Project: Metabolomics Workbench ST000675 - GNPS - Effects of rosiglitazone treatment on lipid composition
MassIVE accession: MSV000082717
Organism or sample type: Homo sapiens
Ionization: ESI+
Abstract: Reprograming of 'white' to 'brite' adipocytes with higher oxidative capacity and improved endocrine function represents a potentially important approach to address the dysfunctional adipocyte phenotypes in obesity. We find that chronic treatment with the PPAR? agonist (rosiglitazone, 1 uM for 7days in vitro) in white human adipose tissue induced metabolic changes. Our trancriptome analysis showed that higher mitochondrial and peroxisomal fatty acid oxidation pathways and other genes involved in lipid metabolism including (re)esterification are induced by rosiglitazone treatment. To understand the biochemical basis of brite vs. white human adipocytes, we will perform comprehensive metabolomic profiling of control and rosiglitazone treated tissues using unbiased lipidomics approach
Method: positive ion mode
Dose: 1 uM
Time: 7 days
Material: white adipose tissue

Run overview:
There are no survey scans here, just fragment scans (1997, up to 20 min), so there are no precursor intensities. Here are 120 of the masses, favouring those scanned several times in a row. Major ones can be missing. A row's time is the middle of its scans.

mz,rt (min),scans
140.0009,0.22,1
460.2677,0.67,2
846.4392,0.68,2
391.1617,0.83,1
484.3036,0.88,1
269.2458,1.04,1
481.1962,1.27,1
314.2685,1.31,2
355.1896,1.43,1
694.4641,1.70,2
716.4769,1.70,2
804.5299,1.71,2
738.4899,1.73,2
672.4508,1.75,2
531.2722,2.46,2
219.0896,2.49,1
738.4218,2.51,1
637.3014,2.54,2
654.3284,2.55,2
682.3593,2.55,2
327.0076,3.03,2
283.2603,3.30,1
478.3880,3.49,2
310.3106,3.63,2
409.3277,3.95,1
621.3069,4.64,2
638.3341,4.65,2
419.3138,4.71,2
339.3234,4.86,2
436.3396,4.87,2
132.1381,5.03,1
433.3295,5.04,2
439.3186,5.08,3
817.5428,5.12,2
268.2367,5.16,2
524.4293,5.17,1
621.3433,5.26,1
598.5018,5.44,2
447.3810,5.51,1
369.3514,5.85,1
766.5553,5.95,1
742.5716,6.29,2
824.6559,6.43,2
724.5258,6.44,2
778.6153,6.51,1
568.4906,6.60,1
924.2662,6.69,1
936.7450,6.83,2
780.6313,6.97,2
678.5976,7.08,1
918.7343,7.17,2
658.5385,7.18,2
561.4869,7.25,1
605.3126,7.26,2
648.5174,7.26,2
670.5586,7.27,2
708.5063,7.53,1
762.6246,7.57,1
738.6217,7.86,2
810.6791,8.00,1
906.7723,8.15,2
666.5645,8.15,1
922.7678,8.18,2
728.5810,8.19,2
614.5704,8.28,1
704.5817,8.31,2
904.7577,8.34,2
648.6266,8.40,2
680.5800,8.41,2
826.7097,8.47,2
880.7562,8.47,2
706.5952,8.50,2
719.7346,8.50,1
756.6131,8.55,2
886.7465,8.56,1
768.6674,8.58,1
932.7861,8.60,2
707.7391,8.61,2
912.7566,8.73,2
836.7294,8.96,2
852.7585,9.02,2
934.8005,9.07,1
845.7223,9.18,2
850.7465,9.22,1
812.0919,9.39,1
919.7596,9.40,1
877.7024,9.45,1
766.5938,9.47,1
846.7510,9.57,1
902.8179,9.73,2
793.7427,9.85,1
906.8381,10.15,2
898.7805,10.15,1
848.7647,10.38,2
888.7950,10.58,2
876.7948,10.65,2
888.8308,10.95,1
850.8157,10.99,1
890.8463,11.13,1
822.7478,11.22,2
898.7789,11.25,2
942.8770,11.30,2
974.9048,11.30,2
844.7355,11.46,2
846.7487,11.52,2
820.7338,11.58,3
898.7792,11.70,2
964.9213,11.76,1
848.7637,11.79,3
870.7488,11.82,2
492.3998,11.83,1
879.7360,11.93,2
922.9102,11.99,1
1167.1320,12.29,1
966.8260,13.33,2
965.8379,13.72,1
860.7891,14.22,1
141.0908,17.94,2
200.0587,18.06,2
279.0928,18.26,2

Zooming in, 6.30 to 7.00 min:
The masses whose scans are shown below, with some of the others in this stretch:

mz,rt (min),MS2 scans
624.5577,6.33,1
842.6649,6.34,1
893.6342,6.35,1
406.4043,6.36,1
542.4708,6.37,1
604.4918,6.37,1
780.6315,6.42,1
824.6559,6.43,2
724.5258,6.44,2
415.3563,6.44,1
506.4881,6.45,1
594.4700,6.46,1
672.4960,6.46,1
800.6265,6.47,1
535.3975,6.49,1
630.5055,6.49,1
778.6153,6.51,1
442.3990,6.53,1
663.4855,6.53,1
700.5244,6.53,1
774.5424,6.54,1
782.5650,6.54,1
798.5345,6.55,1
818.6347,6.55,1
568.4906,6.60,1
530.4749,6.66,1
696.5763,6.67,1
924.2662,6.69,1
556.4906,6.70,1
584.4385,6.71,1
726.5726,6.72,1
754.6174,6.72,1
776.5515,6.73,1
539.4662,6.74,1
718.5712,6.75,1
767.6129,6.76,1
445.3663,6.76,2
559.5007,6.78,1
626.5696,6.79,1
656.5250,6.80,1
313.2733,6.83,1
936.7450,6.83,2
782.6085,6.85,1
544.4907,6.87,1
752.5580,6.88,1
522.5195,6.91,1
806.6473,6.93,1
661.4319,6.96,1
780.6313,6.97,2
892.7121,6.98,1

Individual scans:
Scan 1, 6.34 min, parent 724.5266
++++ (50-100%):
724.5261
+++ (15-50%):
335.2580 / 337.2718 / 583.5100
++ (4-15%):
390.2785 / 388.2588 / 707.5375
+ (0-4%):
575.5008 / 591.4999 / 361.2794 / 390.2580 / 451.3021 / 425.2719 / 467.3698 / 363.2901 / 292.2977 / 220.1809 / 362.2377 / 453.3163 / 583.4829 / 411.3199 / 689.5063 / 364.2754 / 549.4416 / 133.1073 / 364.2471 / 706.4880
Likely formula C41H74NO7P ([M+H]+, ion C41H75NO7P+).
Fragment ions:
  292.2977 C20H38N+
  335.2580 C21H35O3+
  337.2718 C21H37O3+
  363.2901 C23H39O3+
  364.2471 C21H34NO4+
  388.2588 C20H39NO4P+
  411.3199 C21H48O5P+
  453.3163 C26H46O4P+
  549.4416 C34H62O3P+
  575.5008 C37H67O4+
  583.4829 C35H68O4P+
  583.5100 C39H67O3+
  724.5261 C41H75NO7P+ precursor

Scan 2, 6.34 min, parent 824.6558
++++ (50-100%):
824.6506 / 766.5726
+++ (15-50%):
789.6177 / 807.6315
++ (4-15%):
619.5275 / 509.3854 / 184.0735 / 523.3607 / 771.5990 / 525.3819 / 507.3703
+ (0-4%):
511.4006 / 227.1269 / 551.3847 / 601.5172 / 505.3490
Mass differences fit NH3 to 807.6315, H2O + NH3 to 789.6177.

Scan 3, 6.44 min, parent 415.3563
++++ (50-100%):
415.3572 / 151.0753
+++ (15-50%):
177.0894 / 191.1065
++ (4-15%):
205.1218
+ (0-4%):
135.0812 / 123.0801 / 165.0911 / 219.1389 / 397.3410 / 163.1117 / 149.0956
Composition C28H47O2+; not identified further.
Structure candidates for C28H46O2 [M+H]+, most likely first:
  0.09 CC(C)=CCCC(C)CCCC(C)CCCC1(C)CCc2cc(O)c(C)c(C)c2O1
  0.07 CC(C)=CCCC(C)CCCC(C)CCCC1(C)CCc2c(C)c(O)cc(C)c2O1
  0.84 not listed
Fragment ions:
  123.0801 C8H11O+
  135.0812 C9H11O+
  149.0956 C10H13O+
  151.0753 C9H11O2+
  163.1117 C11H15O+
  165.0911 C10H13O2+
  191.1065 C12H15O2+
  205.1218 C13H17O2+
  219.1389 C14H19O2+
  415.3572 C28H47O2+ precursor

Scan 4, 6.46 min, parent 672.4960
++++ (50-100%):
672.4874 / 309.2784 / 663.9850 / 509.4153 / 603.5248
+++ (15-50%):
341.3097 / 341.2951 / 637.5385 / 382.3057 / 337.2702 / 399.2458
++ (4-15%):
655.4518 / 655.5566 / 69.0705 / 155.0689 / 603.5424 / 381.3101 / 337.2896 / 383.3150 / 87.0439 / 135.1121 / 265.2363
Fragments with one fitting formula: 135.1121 C5H15N2O2+, 87.0439 C4H7O2+, 69.0705 C5H9+.

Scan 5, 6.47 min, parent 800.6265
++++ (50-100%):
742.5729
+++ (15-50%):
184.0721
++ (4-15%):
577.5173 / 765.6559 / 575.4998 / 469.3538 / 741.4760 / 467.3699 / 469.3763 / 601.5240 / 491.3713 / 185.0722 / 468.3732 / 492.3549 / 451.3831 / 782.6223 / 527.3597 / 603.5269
Tentatively the lipid SM 39:4;O3 (C44H83N2O7P, [M+NH4]+). This scan alone may not settle the call.
Fragment ions:
  492.3549 C24H51N3O5P+
  527.3597 C28H52N2O5P+
  601.5240 C39H69O4+
  742.5729 C42H81NO7P+ (C2H6N2 lost)
  782.6223 C44H85N3O6P+ (H2O lost)

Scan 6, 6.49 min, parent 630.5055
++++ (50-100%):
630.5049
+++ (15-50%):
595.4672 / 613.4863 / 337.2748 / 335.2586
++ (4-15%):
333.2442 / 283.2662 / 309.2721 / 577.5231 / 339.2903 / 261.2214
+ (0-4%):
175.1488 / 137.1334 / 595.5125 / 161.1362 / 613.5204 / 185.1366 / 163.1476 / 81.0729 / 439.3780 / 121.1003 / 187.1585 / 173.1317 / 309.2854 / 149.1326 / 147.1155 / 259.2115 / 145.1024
Lipid: DG 36:6 (C39H64O5, [M+NH4]+).
Fragment ions:
  121.1003 C9H13+
  137.1334 C10H17+
  145.1024 C11H13+
  147.1155 C11H15+
  149.1326 C11H17+
  163.1476 C12H19+
  173.1317 C13H17+
  175.1488 C13H19+
  261.2214 C18H29O+
  333.2442 C21H33O3+
  335.2586 C21H35O3+
  337.2748 C21H37O3+
  339.2903 C21H39O3+
  439.3780 C27H51O4+
  595.4672 C39H63O4+ (H2O + NH3 lost)
  613.4863 C39H65O5+ (NH3 lost)
  630.5049 C39H68NO5+ precursor

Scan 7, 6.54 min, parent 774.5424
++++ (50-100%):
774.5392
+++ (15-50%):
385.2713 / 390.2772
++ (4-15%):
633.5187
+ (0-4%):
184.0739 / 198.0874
Composition C45H77NO7P+; not identified further. Likely class: Glycerophospholipids.
Fragment ions:
  184.0739 C5H15NO4P+
  198.0874 C6H17NO4P+
  774.5392 C45H77NO7P+ precursor

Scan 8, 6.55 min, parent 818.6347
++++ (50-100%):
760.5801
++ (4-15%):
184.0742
Ion formula probably C44H89N3O8P+. This ion alone may not settle the call.
Fragment ions:
  760.5801 C42H83NO8P+ (C2H6N2 lost)

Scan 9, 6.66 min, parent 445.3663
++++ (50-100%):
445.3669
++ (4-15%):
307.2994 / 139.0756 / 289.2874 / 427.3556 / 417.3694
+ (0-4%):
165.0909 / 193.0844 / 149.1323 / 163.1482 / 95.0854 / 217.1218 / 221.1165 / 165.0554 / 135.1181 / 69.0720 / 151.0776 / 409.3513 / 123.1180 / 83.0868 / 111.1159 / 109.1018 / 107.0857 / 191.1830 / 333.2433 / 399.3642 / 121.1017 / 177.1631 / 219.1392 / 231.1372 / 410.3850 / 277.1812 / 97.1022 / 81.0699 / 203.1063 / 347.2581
Composition C29H49O3+; not identified further.
Fragment ions:
  81.0699 C6H9+
  83.0868 C6H11+
  95.0854 C7H11+
  97.1022 C7H13+
  107.0857 C8H11+
  109.1018 C8H13+
  111.1159 C8H15+
  121.1017 C9H13+
  123.1180 C9H15+
  135.1181 C10H15+
  139.0756 C8H11O2+
  149.1323 C11H17+
  163.1482 C12H19+
  165.0554 C9H9O3+
  165.0909 C10H13O2+
  177.1631 C13H21+
  193.0844 C11H13O3+
  203.1063 C13H15O2+
  217.1218 C14H17O2+
  219.1392 C14H19O2+
  221.1165 C13H17O3+
  231.1372 C15H19O2+
  277.1812 C17H25O3+
  289.2874 C21H37+
  307.2994 C21H39O+
  333.2433 C21H33O3+
  347.2581 C22H35O3+ (C7H14 lost)
  399.3642 C28H47O+ (CH2O2 lost)
  417.3694 C28H49O2+ (CO lost)
  427.3556 C29H47O2+ (H2O lost)
  445.3669 C29H49O3+ precursor

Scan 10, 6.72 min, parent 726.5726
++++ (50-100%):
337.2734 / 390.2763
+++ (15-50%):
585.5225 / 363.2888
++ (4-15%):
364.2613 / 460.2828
Tentative formulas, best first: C42H81NO6P+, score 0.39.

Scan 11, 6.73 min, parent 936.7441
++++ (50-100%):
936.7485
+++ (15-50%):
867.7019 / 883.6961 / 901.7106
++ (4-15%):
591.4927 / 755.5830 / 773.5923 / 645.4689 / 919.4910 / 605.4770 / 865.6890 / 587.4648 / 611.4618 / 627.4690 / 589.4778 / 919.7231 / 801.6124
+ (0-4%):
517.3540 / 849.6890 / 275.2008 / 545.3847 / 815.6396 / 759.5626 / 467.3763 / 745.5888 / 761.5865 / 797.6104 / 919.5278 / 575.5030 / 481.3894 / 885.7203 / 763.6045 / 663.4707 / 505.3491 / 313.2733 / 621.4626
Mass differences fit NH3 to 919.7231, H2O + NH3 to 901.7106.

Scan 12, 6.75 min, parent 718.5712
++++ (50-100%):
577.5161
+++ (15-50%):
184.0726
Probably PC O-32:1, C40H80NO7P, as [M+H]+.
Fragment ions:
  184.0726 C5H15NO4P+
  577.5161 C37H69O4+

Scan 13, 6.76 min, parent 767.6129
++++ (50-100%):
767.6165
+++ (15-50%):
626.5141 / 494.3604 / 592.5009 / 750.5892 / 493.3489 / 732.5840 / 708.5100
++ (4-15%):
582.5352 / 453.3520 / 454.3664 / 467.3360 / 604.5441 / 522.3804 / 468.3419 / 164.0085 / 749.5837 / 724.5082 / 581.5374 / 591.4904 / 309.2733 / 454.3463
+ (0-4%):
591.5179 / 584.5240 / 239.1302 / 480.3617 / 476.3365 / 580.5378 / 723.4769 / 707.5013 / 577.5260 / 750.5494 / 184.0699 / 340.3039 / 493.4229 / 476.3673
Mass differences fit NH3 to 750.5892, H2O + NH3 to 732.5840.

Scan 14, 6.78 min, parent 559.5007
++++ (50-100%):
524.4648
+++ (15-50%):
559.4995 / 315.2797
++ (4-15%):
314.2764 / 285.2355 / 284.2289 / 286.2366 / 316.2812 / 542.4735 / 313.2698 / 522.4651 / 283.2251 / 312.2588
Mass differences fit H2O + NH3 to 524.4648. Tentative formulas, best first: C32H67N2O5+, score 0.62. If right, neutral C32H63NO5, [M+NH4]+. Assuming C32H67N2O5+: assigned ions: 542.4735 C32H64NO5+, 524.4648 C32H62NO4+, 286.2366 C16H32NO3+, 283.2251 C17H31O3+.

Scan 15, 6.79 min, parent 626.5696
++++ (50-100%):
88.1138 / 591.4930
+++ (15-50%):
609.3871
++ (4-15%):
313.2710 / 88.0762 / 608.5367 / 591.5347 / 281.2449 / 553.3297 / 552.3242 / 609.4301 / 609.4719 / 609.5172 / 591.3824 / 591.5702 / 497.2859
Ion formula probably C38H76NO5+. This scan alone may not settle the call.

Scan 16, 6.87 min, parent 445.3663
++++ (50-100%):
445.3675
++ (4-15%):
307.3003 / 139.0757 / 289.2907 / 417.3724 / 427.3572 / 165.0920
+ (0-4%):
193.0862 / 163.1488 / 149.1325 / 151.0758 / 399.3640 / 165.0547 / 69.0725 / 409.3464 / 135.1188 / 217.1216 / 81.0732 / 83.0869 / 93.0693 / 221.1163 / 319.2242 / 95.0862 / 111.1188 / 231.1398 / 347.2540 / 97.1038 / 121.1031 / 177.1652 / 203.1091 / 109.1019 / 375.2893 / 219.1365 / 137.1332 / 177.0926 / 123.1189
Composition C29H49O3+; not identified further.
Fragment ions:
  83.0869 C6H11+
  93.0693 C7H9+
  95.0862 C7H11+
  109.1019 C8H13+
  137.1332 C10H17+
  139.0757 C8H11O2+
  149.1325 C11H17+
  151.0758 C9H11O2+
  163.1488 C12H19+
  165.0547 C9H9O3+
  165.0920 C10H13O2+
  177.1652 C13H21+
  193.0862 C11H13O3+
  217.1216 C14H17O2+
  219.1365 C14H19O2+
  221.1163 C13H17O3+
  231.1398 C15H19O2+
  289.2907 C21H37+
  307.3003 C21H39O+
  319.2242 C20H31O3+
  375.2893 C24H39O3+ (C5H10 lost)
  399.3640 C28H47O+ (CH2O2 lost)
  409.3464 C29H45O+ (2 H2O lost)
  417.3724 C28H49O2+ (CO lost)
  427.3572 C29H47O2+ (H2O lost)
  445.3675 C29H49O3+ precursor

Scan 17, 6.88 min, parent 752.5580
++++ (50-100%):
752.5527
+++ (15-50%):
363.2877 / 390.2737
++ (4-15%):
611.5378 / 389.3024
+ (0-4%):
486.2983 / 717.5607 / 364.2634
Likely formula C43H78NO7P ([M+H]+, ion C43H79NO7P+). Likely class: Glycerophospholipids.
Fragment ions:
  363.2877 C23H39O3+
  389.3024 C25H41O3+
  390.2737 C20H41NO4P+
  486.2983 C25H45NO6P+
  611.5378 C41H71O3+
  752.5527 C43H79NO7P+ precursor

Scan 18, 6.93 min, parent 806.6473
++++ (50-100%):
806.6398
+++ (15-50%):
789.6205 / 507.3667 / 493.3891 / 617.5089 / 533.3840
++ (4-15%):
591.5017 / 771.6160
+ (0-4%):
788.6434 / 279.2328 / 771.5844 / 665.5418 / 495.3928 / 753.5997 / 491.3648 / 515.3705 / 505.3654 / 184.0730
Mass differences fit NH3 to 789.6205, H2O + NH3 to 771.6160.

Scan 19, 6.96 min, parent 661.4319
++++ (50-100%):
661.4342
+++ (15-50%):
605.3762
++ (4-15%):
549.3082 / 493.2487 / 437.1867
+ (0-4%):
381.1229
Mass differences fit C4H8 to 605.3762. Tentative formulas, best first: C42H62O4P+, score 0.11.

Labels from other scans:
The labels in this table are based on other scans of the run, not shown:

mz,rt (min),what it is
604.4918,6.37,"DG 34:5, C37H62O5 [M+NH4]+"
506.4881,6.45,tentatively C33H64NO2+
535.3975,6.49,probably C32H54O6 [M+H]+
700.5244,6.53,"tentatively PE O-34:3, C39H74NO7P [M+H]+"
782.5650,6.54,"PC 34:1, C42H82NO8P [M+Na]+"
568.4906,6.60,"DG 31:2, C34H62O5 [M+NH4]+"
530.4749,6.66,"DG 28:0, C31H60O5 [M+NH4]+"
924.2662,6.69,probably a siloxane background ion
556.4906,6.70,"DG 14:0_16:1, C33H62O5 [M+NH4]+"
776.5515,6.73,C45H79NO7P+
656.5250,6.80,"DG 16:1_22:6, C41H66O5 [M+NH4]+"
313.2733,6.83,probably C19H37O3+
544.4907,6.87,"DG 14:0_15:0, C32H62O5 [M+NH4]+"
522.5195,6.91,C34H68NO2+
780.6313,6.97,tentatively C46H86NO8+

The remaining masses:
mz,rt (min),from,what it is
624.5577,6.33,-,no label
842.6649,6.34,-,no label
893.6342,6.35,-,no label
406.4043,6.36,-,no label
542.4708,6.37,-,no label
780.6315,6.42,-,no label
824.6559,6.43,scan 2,no label
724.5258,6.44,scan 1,probably C41H74NO7P [M+H]+
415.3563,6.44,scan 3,C28H47O2+
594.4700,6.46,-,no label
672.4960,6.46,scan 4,no label
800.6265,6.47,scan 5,"tentatively SM 39:4;O3, C44H83N2O7P [M+NH4]+"
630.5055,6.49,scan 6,"DG 36:6, C39H64O5 [M+NH4]+"
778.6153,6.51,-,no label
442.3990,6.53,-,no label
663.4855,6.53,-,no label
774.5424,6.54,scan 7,C45H77NO7P+
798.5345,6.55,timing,probably [M+K]+ of the molecule that gives 782.5650 (PC 34:1)
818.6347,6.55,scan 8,tentatively C44H89N3O8P+
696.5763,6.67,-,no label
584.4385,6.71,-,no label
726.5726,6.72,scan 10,no label
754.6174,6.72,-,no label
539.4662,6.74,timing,probably [M+H]+ of the molecule that gives 556.4906 (DG 14:0_16:1)
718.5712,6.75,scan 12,"likely PC O-32:1, C40H80NO7P [M+H]+"
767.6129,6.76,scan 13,no label
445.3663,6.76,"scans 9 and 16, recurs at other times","C29H49O3+ (perhaps background, or a peak's tail)"
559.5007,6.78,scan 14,no label
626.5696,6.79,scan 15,tentatively C38H76NO5+
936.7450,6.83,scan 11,no label
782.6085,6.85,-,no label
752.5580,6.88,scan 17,probably C43H78NO7P [M+H]+
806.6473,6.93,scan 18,no label
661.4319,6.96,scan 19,no label
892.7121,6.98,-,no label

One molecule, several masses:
- At 6.54 min, 2 masses probably come from one molecule, PC 34:1 (C42H82NO8P): 782.5650 [M+Na]+ and 798.5345 [M+K]+.
- At 6.70 min, 2 masses probably come from one molecule, DG 14:0_16:1 (C33H62O5): 556.4906 [M+NH4]+ and 539.4662 [M+H]+.